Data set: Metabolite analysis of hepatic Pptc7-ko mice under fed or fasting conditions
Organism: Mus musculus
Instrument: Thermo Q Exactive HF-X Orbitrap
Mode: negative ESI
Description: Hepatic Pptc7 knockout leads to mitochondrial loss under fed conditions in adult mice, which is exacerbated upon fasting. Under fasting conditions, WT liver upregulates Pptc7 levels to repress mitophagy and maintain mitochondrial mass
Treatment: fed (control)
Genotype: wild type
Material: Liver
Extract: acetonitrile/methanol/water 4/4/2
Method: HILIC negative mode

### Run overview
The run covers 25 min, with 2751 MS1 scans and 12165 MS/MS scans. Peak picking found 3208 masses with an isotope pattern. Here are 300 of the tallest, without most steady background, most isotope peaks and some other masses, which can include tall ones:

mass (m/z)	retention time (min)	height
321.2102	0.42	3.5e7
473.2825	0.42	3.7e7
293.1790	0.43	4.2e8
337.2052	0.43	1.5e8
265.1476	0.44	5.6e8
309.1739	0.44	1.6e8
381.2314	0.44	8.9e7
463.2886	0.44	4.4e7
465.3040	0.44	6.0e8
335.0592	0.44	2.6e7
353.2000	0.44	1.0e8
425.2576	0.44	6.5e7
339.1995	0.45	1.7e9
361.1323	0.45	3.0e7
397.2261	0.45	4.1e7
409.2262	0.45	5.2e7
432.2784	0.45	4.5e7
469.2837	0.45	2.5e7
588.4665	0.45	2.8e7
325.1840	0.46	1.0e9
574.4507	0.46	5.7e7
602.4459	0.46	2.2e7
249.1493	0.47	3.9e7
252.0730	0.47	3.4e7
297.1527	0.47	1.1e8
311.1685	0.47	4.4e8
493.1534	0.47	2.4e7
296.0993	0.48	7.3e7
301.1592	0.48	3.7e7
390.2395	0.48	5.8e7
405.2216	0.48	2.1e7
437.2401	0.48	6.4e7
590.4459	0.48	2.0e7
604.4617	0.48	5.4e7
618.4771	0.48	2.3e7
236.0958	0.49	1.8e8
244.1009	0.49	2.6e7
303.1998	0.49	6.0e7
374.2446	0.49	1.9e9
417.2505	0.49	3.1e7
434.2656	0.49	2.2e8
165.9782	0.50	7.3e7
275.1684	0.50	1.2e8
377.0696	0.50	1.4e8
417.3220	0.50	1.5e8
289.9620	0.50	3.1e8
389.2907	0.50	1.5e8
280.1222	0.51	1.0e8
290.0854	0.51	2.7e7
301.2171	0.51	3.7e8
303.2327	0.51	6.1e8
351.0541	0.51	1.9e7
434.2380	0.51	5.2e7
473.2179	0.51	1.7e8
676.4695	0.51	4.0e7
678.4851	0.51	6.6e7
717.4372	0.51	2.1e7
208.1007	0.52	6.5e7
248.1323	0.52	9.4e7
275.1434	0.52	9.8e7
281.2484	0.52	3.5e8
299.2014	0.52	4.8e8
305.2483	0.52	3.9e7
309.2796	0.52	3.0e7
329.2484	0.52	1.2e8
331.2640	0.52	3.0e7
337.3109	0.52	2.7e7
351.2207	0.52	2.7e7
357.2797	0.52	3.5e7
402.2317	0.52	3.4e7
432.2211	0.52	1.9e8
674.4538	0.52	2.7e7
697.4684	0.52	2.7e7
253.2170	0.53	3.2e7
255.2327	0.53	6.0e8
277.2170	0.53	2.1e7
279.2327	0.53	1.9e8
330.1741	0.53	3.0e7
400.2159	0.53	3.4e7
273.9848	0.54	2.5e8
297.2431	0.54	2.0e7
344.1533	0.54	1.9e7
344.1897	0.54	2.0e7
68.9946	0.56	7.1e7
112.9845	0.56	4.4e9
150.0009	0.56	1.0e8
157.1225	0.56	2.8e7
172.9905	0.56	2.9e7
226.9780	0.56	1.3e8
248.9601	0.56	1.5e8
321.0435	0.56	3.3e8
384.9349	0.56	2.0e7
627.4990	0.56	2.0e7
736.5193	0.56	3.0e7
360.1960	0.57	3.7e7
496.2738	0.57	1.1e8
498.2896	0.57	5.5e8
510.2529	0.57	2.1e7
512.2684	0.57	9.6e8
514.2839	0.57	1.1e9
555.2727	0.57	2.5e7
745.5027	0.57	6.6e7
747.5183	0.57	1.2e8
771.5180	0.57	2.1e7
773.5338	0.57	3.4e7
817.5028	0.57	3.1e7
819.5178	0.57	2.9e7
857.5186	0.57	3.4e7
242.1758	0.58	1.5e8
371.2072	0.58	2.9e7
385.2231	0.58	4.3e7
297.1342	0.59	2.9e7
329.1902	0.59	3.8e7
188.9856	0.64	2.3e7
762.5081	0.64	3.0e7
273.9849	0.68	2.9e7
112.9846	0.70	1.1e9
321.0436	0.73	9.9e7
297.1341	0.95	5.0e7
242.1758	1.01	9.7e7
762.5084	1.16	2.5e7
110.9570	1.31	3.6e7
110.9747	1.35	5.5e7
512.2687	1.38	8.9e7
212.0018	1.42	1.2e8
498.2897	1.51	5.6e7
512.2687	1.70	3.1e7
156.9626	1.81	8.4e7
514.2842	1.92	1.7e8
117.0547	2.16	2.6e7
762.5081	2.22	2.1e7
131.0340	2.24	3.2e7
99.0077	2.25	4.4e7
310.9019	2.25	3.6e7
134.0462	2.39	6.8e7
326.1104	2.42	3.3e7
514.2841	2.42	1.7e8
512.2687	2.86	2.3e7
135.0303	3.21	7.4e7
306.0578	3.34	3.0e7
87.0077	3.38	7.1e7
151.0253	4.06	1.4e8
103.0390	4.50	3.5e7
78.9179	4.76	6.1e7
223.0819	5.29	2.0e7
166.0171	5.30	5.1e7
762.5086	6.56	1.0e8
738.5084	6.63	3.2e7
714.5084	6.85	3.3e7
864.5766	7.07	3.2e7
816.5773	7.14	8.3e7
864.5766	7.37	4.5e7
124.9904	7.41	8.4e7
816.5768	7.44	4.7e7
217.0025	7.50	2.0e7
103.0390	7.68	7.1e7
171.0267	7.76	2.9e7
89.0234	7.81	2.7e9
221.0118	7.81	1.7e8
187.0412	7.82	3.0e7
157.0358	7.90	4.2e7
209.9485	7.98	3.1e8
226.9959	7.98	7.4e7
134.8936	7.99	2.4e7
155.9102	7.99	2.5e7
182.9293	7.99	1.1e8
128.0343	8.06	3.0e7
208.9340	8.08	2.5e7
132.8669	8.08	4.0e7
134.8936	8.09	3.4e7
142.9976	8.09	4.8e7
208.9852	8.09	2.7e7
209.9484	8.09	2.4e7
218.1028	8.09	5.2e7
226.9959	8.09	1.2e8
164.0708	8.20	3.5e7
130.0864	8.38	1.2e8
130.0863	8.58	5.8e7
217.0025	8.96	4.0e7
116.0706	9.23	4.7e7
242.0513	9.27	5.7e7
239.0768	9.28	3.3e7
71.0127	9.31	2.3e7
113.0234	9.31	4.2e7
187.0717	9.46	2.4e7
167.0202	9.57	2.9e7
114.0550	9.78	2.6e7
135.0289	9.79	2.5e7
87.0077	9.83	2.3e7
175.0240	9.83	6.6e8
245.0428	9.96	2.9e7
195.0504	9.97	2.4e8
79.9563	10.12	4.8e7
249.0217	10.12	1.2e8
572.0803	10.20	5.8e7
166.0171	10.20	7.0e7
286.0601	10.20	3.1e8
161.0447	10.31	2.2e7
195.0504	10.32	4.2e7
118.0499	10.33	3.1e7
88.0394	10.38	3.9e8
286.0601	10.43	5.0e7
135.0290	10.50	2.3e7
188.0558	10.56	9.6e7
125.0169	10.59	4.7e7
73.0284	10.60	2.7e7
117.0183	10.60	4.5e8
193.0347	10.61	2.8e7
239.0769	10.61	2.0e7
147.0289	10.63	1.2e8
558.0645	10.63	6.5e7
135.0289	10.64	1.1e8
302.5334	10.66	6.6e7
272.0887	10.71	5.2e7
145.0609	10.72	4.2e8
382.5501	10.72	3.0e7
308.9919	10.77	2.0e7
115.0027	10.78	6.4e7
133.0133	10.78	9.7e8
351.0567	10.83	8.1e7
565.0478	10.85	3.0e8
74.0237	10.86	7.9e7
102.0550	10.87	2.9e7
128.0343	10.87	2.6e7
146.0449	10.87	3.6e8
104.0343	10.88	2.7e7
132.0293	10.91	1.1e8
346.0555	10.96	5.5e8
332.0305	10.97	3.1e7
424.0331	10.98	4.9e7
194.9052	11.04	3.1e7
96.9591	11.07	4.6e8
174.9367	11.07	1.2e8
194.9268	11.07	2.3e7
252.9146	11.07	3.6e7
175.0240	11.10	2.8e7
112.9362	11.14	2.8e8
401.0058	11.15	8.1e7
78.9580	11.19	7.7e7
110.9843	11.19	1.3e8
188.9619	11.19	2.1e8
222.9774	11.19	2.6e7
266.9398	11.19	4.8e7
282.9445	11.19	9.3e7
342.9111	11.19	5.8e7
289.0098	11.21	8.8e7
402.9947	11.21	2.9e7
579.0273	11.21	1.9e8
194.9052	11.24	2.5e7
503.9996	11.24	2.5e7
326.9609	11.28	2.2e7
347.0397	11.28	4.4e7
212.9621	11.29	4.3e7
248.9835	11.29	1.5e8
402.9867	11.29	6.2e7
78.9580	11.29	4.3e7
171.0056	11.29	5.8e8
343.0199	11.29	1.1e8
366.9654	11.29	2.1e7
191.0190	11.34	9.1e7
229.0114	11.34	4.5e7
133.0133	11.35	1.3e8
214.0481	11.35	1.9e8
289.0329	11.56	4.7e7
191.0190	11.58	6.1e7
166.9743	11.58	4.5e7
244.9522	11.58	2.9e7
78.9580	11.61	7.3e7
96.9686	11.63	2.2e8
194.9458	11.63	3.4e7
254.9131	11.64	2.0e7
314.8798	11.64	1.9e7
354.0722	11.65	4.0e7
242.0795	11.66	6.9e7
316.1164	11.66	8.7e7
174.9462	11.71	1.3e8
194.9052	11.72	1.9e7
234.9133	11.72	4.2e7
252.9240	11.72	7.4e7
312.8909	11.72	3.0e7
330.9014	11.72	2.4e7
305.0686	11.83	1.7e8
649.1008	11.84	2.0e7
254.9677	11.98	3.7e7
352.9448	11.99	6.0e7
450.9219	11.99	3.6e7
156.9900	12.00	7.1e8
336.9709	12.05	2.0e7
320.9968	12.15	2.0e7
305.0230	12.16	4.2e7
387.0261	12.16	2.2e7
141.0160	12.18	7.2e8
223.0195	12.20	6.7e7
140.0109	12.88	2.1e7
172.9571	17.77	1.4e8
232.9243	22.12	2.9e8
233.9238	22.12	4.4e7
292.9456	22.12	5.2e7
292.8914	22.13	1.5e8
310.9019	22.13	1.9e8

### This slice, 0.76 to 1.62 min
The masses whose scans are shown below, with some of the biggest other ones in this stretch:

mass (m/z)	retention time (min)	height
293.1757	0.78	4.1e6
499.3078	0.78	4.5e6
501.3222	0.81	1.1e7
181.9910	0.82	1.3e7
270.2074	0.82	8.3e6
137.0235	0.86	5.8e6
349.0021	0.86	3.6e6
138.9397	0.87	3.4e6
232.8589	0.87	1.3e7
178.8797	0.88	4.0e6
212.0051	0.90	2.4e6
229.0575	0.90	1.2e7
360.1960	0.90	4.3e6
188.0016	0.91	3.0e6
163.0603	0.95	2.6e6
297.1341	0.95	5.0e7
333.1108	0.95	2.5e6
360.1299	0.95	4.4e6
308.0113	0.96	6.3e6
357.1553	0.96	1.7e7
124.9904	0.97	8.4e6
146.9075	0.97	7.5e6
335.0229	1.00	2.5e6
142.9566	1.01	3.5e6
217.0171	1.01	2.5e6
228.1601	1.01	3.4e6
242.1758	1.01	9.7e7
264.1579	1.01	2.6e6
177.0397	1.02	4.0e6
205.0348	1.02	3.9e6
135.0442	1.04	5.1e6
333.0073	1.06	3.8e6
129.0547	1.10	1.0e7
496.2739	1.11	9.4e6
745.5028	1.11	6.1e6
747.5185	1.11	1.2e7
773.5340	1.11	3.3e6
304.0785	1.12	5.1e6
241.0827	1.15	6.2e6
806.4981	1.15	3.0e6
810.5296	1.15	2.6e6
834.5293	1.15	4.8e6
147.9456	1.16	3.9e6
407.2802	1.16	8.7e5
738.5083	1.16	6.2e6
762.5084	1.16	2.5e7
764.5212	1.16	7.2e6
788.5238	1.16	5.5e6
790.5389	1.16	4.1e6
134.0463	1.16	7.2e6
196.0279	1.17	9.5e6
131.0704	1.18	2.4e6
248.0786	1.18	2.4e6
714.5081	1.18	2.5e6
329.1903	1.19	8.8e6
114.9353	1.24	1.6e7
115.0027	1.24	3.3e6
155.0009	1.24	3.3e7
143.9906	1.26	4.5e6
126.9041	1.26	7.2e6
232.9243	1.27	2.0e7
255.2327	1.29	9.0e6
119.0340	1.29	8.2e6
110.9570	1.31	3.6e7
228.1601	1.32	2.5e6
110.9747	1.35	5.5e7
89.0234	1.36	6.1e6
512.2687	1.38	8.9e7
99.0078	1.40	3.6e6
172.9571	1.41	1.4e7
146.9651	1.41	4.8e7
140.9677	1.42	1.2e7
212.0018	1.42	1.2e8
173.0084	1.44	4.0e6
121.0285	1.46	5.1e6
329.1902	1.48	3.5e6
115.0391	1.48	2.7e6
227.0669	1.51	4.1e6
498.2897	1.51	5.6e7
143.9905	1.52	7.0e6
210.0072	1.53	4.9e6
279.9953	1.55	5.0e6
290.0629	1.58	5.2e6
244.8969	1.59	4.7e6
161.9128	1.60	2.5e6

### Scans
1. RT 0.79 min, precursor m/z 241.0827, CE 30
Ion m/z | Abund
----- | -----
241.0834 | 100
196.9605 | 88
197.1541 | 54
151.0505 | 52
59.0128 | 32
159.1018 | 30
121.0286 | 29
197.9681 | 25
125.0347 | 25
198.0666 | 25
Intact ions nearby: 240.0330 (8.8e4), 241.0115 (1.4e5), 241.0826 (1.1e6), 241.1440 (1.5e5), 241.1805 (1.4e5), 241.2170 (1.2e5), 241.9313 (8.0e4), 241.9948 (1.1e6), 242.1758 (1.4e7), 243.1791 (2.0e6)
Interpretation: No formula scored well. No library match.

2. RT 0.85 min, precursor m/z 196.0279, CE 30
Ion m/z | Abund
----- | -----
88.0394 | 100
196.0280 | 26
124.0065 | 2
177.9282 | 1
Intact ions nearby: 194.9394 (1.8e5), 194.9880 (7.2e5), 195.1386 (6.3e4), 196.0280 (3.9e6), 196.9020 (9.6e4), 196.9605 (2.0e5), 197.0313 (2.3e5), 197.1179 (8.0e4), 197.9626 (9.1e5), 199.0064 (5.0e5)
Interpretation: Best ion formula, uncertain: C5H10NO5S-.
Chance of each structure for C5H11NO5S [M-H]-:
- Tauropine, CC(NCCS(=O)(=O)O)C(=O)O 0.47
- something else 0.53
Fragment ions:
- 196.0280: C5H10NO5S- precursor
- 88.0394: C3H6NO2-

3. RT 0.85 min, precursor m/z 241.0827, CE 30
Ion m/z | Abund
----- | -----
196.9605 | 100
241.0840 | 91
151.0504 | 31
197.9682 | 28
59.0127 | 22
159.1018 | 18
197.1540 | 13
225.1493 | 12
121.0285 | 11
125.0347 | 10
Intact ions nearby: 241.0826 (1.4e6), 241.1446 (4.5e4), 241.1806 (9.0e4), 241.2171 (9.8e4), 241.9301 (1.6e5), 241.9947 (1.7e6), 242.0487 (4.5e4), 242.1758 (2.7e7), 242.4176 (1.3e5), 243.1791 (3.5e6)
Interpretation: No formula scored well. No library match.

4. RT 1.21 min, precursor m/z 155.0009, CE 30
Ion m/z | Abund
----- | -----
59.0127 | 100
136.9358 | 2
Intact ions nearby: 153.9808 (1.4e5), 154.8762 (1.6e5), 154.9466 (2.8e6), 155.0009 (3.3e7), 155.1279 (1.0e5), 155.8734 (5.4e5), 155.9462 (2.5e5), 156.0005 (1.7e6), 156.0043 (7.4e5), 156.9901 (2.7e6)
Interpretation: Best ion formula, uncertain: C3H7O5S-. Another ion of the same compound would help confirm this.
Fragment ions:
- 59.0127: C2H3O2-

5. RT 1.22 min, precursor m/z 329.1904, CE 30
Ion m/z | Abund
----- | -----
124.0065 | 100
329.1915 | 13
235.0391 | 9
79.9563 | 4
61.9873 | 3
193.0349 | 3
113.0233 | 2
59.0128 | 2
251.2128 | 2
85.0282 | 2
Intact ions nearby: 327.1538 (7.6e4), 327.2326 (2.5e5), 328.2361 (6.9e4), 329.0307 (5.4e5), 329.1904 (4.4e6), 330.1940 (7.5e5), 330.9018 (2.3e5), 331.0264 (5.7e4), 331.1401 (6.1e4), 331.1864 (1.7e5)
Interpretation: Ranked ion formulas (unconfirmed): C16H29N2O3S- 0.49. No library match.

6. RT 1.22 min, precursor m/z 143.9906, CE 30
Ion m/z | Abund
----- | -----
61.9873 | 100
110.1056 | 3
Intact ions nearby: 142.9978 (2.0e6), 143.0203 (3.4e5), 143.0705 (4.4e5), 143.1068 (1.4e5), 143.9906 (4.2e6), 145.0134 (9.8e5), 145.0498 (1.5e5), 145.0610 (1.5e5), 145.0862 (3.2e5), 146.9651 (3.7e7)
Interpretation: Likely salt cluster ion: C2H3NO5Na-.

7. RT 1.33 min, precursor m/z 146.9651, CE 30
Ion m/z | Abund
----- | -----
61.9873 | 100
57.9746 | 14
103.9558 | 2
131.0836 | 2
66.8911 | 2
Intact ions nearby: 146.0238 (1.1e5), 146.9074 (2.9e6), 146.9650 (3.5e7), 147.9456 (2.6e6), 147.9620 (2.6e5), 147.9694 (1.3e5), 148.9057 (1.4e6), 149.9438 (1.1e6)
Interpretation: Likely inorganic or metal-containing ion.

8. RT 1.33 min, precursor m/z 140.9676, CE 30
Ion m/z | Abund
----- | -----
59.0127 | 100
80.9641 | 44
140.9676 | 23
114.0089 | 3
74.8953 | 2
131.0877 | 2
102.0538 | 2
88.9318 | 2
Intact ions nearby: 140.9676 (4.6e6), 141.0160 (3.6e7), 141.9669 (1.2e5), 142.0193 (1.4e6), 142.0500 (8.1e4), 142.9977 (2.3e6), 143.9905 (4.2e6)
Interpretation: Best ion formula, uncertain: C2H5O3S2-. A better scan would help confirm this. The spectrum may be mixed.
Chance of each structure for C2H6O3S2 [M-H]-:
- 2-Mercaptoethanesulfonic acid, O=S(=O)(O)CCS 0.28
- something else 0.72
Fragment ions:
- 140.9676: C2H5O3S2- precursor
- 80.9641: HO3S-
- 59.0127: C2H3O2-

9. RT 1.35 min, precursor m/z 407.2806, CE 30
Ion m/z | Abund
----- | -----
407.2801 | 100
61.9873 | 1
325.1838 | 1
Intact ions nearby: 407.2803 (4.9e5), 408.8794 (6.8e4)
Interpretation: Best ion formula, uncertain: C24H39O5-. A better scan would help confirm this.

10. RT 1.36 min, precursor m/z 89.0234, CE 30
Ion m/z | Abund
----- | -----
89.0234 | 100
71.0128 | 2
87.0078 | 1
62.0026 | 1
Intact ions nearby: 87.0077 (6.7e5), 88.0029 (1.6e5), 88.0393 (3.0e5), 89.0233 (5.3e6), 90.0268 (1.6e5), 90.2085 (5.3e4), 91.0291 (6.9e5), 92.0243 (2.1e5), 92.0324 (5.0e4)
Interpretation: C3H5O3-; most likely C3H6O3 as [M-H]-. No structure assigned.
Chance of each structure for C3H6O3 [M-H]-:
- Dihydroxyacetone, O=C(CO)CO 0.18
- Lactic acid, CC(O)C(=O)O 0.07
- 1,1-dihydroxypropan-2-one, CC(=O)C(O)O 0.05
- Glyceraldehyde, O=CC(O)CO 0.04
- something else 0.66
Fragment ions:
- 89.0234: C3H5O3- precursor
- 71.0128: C3H3O2-

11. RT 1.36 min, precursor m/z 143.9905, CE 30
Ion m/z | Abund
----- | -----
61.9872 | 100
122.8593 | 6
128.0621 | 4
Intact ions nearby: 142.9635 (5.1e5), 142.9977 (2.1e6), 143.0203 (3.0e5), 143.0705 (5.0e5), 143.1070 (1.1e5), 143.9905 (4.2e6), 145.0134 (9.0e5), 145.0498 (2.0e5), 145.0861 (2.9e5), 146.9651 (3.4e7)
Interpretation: Likely salt cluster ion: C2H3NO5Na-. A better scan would help confirm this.

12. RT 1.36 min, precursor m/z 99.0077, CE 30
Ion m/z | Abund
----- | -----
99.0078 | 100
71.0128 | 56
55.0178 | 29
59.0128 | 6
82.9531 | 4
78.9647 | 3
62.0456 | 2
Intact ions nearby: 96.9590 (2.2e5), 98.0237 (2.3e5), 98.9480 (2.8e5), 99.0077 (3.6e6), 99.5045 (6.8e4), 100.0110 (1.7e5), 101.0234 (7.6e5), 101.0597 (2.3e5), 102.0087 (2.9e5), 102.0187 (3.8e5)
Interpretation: C4H3O3-; most likely C4H4O3 as [M-H]-. No structure assigned.
Chance of each structure for C4H4O3 [M-H]-:
- Succinic anhydride, O=C1CCC(=O)O1 0.15
- 3-acetyloxiran-2-one, CC(=O)C1OC1=O 0.03
- something else 0.82
Fragment ions:
- 99.0078: C4H3O3- precursor
- 71.0128: C3H3O2-
- 55.0178: C3H3O-

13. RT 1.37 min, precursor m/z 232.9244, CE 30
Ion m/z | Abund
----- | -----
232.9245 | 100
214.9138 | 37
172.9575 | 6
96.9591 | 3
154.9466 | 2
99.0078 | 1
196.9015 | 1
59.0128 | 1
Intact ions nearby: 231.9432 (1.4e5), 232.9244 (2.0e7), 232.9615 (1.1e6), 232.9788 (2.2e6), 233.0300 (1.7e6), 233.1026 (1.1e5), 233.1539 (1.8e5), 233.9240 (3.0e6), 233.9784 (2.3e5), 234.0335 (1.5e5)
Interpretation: Likely inorganic or metal-containing ion.

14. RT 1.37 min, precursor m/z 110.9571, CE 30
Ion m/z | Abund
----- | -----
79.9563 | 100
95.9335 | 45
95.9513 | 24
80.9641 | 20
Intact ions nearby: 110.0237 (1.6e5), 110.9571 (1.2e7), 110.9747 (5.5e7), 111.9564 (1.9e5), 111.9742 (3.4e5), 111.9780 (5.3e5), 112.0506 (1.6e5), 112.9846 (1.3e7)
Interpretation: Likely inorganic or metal-containing ion. A better scan would help confirm this. The spectrum may be mixed.

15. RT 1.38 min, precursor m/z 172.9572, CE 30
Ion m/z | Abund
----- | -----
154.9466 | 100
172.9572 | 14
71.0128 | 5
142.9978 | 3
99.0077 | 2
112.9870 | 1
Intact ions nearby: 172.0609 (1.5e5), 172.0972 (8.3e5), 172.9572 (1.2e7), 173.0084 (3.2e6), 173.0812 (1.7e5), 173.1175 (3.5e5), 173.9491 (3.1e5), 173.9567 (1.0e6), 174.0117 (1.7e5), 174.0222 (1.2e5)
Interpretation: Likely inorganic or metal-containing ion.

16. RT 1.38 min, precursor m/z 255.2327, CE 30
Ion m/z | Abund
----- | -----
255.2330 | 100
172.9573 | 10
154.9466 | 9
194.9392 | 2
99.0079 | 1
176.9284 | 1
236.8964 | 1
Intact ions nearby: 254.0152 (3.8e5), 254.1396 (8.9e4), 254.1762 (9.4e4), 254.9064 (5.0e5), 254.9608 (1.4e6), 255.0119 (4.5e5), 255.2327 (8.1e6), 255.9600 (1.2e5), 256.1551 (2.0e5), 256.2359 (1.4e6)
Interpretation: C16H31O2-; most likely C16H32O2 as [M-H]-. No structure assigned.

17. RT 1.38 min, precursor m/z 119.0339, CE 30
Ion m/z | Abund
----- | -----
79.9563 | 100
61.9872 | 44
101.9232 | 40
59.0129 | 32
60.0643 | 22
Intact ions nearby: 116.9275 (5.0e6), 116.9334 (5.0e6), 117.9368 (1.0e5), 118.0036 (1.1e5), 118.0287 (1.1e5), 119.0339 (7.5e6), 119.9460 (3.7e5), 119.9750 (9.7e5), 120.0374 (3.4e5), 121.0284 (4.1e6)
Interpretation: Neutral losses: C2H4O2 to 59.0129. No formula scored well. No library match.

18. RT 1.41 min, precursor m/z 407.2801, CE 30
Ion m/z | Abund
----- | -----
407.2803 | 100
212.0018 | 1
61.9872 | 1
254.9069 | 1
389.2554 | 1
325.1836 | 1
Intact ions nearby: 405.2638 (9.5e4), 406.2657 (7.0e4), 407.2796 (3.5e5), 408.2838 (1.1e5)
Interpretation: Best ion formula, uncertain: C24H39O5-. A better scan would help confirm this.

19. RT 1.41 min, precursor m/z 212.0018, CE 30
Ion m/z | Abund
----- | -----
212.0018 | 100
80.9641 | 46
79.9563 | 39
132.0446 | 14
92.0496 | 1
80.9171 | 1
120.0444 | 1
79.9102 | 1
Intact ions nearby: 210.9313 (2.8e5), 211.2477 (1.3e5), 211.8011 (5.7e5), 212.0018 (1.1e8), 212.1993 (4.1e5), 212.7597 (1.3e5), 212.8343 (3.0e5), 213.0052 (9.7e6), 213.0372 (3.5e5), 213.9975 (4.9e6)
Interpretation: Composition C8H6NO4S-; not identified further. Likely class: Organic sulfuric acids and derivatives.
Fragment ions:
- 212.0018: C8H6NO4S- precursor
- 132.0446: C8H6NO-
- 80.9641: HO3S-

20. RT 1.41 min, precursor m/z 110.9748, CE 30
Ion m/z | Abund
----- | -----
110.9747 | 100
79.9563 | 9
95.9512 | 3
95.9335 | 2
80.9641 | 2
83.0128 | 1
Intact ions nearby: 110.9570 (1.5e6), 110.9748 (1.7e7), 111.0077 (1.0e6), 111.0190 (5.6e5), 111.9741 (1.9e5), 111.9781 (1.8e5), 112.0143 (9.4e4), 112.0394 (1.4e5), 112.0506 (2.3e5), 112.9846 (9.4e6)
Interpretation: Likely inorganic or metal-containing ion.

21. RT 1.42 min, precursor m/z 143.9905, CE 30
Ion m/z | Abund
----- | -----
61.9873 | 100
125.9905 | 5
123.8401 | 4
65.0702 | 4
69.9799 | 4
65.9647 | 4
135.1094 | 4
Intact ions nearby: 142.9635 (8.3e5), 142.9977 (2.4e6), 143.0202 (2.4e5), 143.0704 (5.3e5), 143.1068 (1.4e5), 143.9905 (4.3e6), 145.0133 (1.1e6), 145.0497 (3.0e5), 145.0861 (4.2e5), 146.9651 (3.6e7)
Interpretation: Likely inorganic or metal-containing ion.

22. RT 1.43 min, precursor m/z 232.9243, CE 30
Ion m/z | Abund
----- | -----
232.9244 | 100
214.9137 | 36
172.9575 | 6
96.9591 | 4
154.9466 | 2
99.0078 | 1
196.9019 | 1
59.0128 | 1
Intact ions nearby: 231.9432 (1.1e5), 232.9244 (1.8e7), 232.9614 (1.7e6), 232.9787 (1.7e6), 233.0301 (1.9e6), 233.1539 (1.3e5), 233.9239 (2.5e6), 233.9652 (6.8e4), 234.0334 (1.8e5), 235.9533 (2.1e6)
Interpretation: Likely inorganic or metal-containing ion.

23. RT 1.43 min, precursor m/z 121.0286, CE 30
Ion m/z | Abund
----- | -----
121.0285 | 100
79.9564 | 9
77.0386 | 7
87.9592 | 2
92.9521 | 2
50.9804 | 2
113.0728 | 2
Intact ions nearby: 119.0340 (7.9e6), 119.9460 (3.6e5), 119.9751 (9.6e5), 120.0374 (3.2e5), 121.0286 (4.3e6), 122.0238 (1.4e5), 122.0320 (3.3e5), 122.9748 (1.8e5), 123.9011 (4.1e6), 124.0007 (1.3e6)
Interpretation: Neutral losses: CO2 to 77.0386. No formula scored well. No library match.

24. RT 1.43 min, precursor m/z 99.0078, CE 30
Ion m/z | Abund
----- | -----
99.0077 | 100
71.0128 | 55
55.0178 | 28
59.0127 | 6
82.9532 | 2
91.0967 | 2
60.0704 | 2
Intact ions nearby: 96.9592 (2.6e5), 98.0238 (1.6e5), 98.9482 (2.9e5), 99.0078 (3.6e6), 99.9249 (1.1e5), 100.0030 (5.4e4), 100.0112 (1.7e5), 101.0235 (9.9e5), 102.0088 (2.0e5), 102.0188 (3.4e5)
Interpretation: C4H3O3-; most likely C4H4O3 as [M-H]-. No structure assigned.
Chance of each structure for C4H4O3 [M-H]-:
- Succinic anhydride, O=C1CCC(=O)O1 0.15
- 3-acetyloxiran-2-one, CC(=O)C1OC1=O 0.03
- something else 0.82
Fragment ions:
- 99.0077: C4H3O3- precursor
- 71.0128: C3H3O2-
- 55.0178: C3H3O-

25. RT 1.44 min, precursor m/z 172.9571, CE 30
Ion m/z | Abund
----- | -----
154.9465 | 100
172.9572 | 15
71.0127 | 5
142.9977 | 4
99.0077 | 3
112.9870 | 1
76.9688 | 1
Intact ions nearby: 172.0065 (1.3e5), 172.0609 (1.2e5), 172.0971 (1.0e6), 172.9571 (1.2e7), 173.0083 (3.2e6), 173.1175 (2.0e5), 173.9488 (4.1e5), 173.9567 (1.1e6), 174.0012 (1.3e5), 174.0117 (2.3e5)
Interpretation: Likely inorganic or metal-containing ion.

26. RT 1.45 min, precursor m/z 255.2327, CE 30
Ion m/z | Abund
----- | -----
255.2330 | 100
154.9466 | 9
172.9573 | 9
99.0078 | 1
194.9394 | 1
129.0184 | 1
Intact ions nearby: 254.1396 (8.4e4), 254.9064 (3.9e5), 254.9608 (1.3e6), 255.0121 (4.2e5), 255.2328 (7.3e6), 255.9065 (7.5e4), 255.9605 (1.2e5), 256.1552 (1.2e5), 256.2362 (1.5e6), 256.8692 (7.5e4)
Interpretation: C16H31O2-; most likely C16H32O2 as [M-H]-. No structure assigned.

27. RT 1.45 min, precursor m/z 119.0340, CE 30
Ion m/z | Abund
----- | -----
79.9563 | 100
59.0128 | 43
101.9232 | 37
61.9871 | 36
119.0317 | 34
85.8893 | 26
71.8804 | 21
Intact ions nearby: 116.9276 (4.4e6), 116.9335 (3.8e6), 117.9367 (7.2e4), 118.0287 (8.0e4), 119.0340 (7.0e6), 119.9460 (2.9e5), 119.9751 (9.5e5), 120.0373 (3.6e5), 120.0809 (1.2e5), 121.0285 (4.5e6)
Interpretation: Neutral losses: C2H4O2 to 59.0128. No formula scored well. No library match.

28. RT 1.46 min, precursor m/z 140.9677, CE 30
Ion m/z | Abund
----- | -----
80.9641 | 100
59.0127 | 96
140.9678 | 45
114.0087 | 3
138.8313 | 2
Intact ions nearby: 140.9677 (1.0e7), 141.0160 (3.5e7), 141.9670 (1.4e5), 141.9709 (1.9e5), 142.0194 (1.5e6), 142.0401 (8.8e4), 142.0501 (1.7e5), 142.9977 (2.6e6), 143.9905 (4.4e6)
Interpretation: Best ion formula, uncertain: C2H5O3S2-. A better scan would help confirm this. The spectrum may be mixed.
Chance of each structure for C2H6O3S2 [M-H]-:
- 2-Mercaptoethanesulfonic acid, O=S(=O)(O)CCS 0.35
- something else 0.65
Fragment ions:
- 140.9678: C2H5O3S2- precursor
- 80.9641: HO3S-
- 59.0127: C2H3O2-

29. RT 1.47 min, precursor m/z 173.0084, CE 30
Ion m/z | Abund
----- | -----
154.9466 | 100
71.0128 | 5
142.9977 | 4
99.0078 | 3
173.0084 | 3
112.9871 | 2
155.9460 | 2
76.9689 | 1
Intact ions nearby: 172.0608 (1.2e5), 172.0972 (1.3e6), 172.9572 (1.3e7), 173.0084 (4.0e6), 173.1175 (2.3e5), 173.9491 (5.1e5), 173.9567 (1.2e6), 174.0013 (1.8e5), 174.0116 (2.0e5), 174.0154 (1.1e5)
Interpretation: Best ion formula, uncertain: C6H5O6-. The call may need more than this one scan. Much of the strong signal is not assigned to this ion. The spectrum may be mixed.

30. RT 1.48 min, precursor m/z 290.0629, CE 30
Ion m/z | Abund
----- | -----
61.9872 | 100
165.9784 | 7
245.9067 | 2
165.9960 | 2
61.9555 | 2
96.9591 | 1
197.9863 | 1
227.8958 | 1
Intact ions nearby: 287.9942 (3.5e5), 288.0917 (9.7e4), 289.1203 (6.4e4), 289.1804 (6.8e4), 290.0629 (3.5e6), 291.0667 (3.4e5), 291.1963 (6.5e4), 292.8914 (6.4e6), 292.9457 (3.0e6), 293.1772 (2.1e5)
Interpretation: Likely inorganic or metal-containing ion.

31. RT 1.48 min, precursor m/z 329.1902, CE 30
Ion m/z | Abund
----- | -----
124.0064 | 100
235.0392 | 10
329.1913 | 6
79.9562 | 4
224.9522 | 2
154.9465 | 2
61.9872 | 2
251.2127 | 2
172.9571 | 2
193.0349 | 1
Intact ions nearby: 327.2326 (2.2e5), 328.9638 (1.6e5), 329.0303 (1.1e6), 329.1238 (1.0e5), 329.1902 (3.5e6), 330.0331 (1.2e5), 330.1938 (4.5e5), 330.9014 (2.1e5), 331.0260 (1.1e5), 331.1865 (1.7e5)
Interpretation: Ranked ion formulas (unconfirmed): C16H29N2O3S- 0.85. If right, neutral C16H30N2O3S, [M-H]-. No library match.

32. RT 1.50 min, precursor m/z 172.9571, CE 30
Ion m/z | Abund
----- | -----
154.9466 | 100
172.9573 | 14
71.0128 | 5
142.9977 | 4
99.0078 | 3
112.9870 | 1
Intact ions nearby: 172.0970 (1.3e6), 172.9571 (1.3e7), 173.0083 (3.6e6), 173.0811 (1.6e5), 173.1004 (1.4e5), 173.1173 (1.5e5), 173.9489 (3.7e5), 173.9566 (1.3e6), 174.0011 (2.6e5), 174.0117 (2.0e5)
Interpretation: Likely inorganic or metal-containing ion.

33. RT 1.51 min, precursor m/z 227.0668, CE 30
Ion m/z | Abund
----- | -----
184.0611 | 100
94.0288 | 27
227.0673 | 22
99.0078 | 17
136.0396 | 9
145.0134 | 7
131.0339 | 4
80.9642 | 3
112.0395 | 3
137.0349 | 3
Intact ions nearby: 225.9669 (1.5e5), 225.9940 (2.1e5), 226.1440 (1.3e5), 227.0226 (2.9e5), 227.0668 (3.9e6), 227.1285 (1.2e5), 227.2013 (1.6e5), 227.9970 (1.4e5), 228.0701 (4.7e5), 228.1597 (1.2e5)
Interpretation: Neutral formula C9H12N2O5 ([M-H]-); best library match deoxyuridine, SMILES C(O)C1OC(n2ccc(O)nc2=O)CC1O. (Nucleosides, nucleotides, and analogues > Pyrimidine nucleosides).
Fragment ions:
- 227.0673: C9H11N2O5- precursor
- 184.0611: C8H10NO4-
- 137.0349: C6H5N2O2-
- 136.0396: C7H6NO2-
- 112.0395: C5H6NO2-
- 94.0288: C5H4NO-

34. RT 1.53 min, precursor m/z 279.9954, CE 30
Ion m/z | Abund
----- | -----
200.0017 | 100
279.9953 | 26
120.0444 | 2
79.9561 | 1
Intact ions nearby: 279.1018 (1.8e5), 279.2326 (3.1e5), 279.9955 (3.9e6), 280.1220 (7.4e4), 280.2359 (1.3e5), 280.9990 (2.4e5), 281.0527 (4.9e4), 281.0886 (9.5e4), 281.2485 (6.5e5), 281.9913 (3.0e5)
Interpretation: C8H10NO6S2-; most likely C8H11NO6S2 as [M-H]-. No structure assigned.
Fragment ions:
- 279.9953: C8H10NO6S2- precursor
- 200.0017: C7H6NO4S-

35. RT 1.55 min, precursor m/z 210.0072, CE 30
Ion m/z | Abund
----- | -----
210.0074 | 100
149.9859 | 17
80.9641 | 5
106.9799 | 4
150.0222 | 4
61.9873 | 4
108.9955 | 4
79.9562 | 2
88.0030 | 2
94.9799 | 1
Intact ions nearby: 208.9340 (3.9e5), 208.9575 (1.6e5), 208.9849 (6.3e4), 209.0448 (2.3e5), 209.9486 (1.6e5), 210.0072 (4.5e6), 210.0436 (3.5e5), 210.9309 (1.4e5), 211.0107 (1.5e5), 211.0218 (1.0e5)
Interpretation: Composition C5H8NO6S-; not identified further. Likely class: Carboxylic acids and derivatives.
Fragment ions:
- 210.0074: C5H8NO6S- precursor
- 149.9859: C3H4NO4S-
- 108.9955: C2H5O3S-
- 106.9799: C2H3O3S-
- 94.9799: CH3O3S-
- 88.0030: C2H2NO3-
- 80.9641: HO3S-

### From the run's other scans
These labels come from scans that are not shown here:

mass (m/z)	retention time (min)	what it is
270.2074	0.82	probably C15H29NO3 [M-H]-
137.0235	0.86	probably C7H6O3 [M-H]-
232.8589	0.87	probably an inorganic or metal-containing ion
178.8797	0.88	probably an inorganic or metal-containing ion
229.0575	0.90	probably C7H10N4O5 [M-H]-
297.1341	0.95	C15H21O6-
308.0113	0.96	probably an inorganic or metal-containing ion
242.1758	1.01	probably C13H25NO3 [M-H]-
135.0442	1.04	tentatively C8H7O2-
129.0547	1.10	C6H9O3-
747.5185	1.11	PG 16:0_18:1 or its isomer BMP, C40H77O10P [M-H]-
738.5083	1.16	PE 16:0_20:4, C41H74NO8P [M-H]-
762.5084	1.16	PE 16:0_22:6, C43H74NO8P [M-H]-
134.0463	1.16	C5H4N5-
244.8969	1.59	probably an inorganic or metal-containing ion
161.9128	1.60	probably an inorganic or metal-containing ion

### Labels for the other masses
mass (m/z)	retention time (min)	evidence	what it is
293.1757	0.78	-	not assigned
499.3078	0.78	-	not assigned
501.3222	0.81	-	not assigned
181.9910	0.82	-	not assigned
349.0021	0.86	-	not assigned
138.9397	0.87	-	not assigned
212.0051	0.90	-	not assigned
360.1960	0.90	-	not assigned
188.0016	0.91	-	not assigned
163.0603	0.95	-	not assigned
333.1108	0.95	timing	probably [M+Cl]- of the molecule that gives 297.1341 (C15H22O6)
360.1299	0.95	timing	probably [M+NO3]- of the molecule that gives 297.1341 (C15H22O6)
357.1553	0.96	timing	probably [M+CH3COO]- of the molecule that gives 297.1341 (C15H22O6)
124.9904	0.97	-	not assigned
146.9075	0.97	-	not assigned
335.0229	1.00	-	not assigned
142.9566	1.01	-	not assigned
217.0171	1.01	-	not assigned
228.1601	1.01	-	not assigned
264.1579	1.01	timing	probably [M+Na-2H]- of the molecule that gives 242.1758 (C13H25NO3)
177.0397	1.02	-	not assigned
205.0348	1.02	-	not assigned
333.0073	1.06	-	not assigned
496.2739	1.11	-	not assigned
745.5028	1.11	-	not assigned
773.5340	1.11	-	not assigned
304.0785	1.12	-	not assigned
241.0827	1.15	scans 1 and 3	not assigned
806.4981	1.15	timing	probably [M-H+HCOONa]- of the molecule that gives 738.5083 (PE 16:0_20:4)
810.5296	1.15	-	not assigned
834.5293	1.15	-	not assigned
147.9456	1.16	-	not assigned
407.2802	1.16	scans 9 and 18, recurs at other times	tentatively C24H39O5- (perhaps background, or a peak's tail)
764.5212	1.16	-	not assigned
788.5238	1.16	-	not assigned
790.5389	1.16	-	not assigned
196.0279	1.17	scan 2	tentatively C5H10NO5S-
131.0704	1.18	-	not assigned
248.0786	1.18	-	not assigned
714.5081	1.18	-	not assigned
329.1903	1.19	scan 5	not assigned
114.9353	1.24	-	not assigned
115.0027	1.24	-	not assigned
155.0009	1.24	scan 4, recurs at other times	tentatively C3H7O5S- (perhaps background, or a peak's tail)
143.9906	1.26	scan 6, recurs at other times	probably a salt cluster ion (perhaps background, or a peak's tail)
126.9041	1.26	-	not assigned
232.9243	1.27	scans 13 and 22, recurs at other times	probably an inorganic or metal-containing ion (perhaps background, or a peak's tail)
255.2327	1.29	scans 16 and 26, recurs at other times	probably C16H32O2 [M-H]- (perhaps background, or a peak's tail)
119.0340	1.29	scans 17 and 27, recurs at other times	not assigned (perhaps background, or a peak's tail)
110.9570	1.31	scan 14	probably an inorganic or metal-containing ion
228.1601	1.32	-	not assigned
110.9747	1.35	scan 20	probably an inorganic or metal-containing ion
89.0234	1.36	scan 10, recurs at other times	probably C3H6O3 [M-H]- (perhaps background, or a peak's tail)
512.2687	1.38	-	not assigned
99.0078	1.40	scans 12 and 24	probably C4H4O3 [M-H]-
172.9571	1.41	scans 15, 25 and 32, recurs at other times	probably an inorganic or metal-containing ion (perhaps background, or a peak's tail)
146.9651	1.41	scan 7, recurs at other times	probably an inorganic or metal-containing ion (perhaps background, or a peak's tail)
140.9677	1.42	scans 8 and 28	tentatively C2H5O3S2- (the spectrum may be mixed)
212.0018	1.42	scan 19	C8H6NO4S-
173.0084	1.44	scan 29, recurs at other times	tentatively C6H5O6- (the spectrum may be mixed) (perhaps background, or a peak's tail)
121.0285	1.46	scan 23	not assigned
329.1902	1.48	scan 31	not assigned
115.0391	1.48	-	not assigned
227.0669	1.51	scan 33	putatively deoxyuridine, C9H12N2O5 [M-H]-
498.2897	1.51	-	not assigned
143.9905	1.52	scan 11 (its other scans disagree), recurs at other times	probably a salt cluster ion (perhaps background, or a peak's tail)
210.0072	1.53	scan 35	C5H8NO6S-
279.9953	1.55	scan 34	probably C8H11NO6S2 [M-H]-
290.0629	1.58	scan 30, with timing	probably [M+NO3]- of the molecule that gives 227.0669 (putatively deoxyuridine)

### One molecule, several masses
- At 0.95 min, 4 masses probably come from one molecule, C15H22O6: 297.1341 [M-H]-, 357.1553 [M+CH3COO]-, 333.1108 [M+Cl]- and 360.1299 [M+NO3]-.
- At 1.01 min, 2 masses probably come from one molecule, C13H25NO3: 242.1758 [M-H]- and 264.1579 [M+Na-2H]-.
- At 1.16 min, 2 masses probably come from one molecule, PE 16:0_20:4 (C41H74NO8P): 738.5083 [M-H]- and 806.4981 [M-H+HCOONa]-.
- At 1.51 min, 2 masses probably come from one molecule, putatively deoxyuridine (C9H12N2O5): 227.0669 [M-H]- and 290.0629 [M+NO3]-.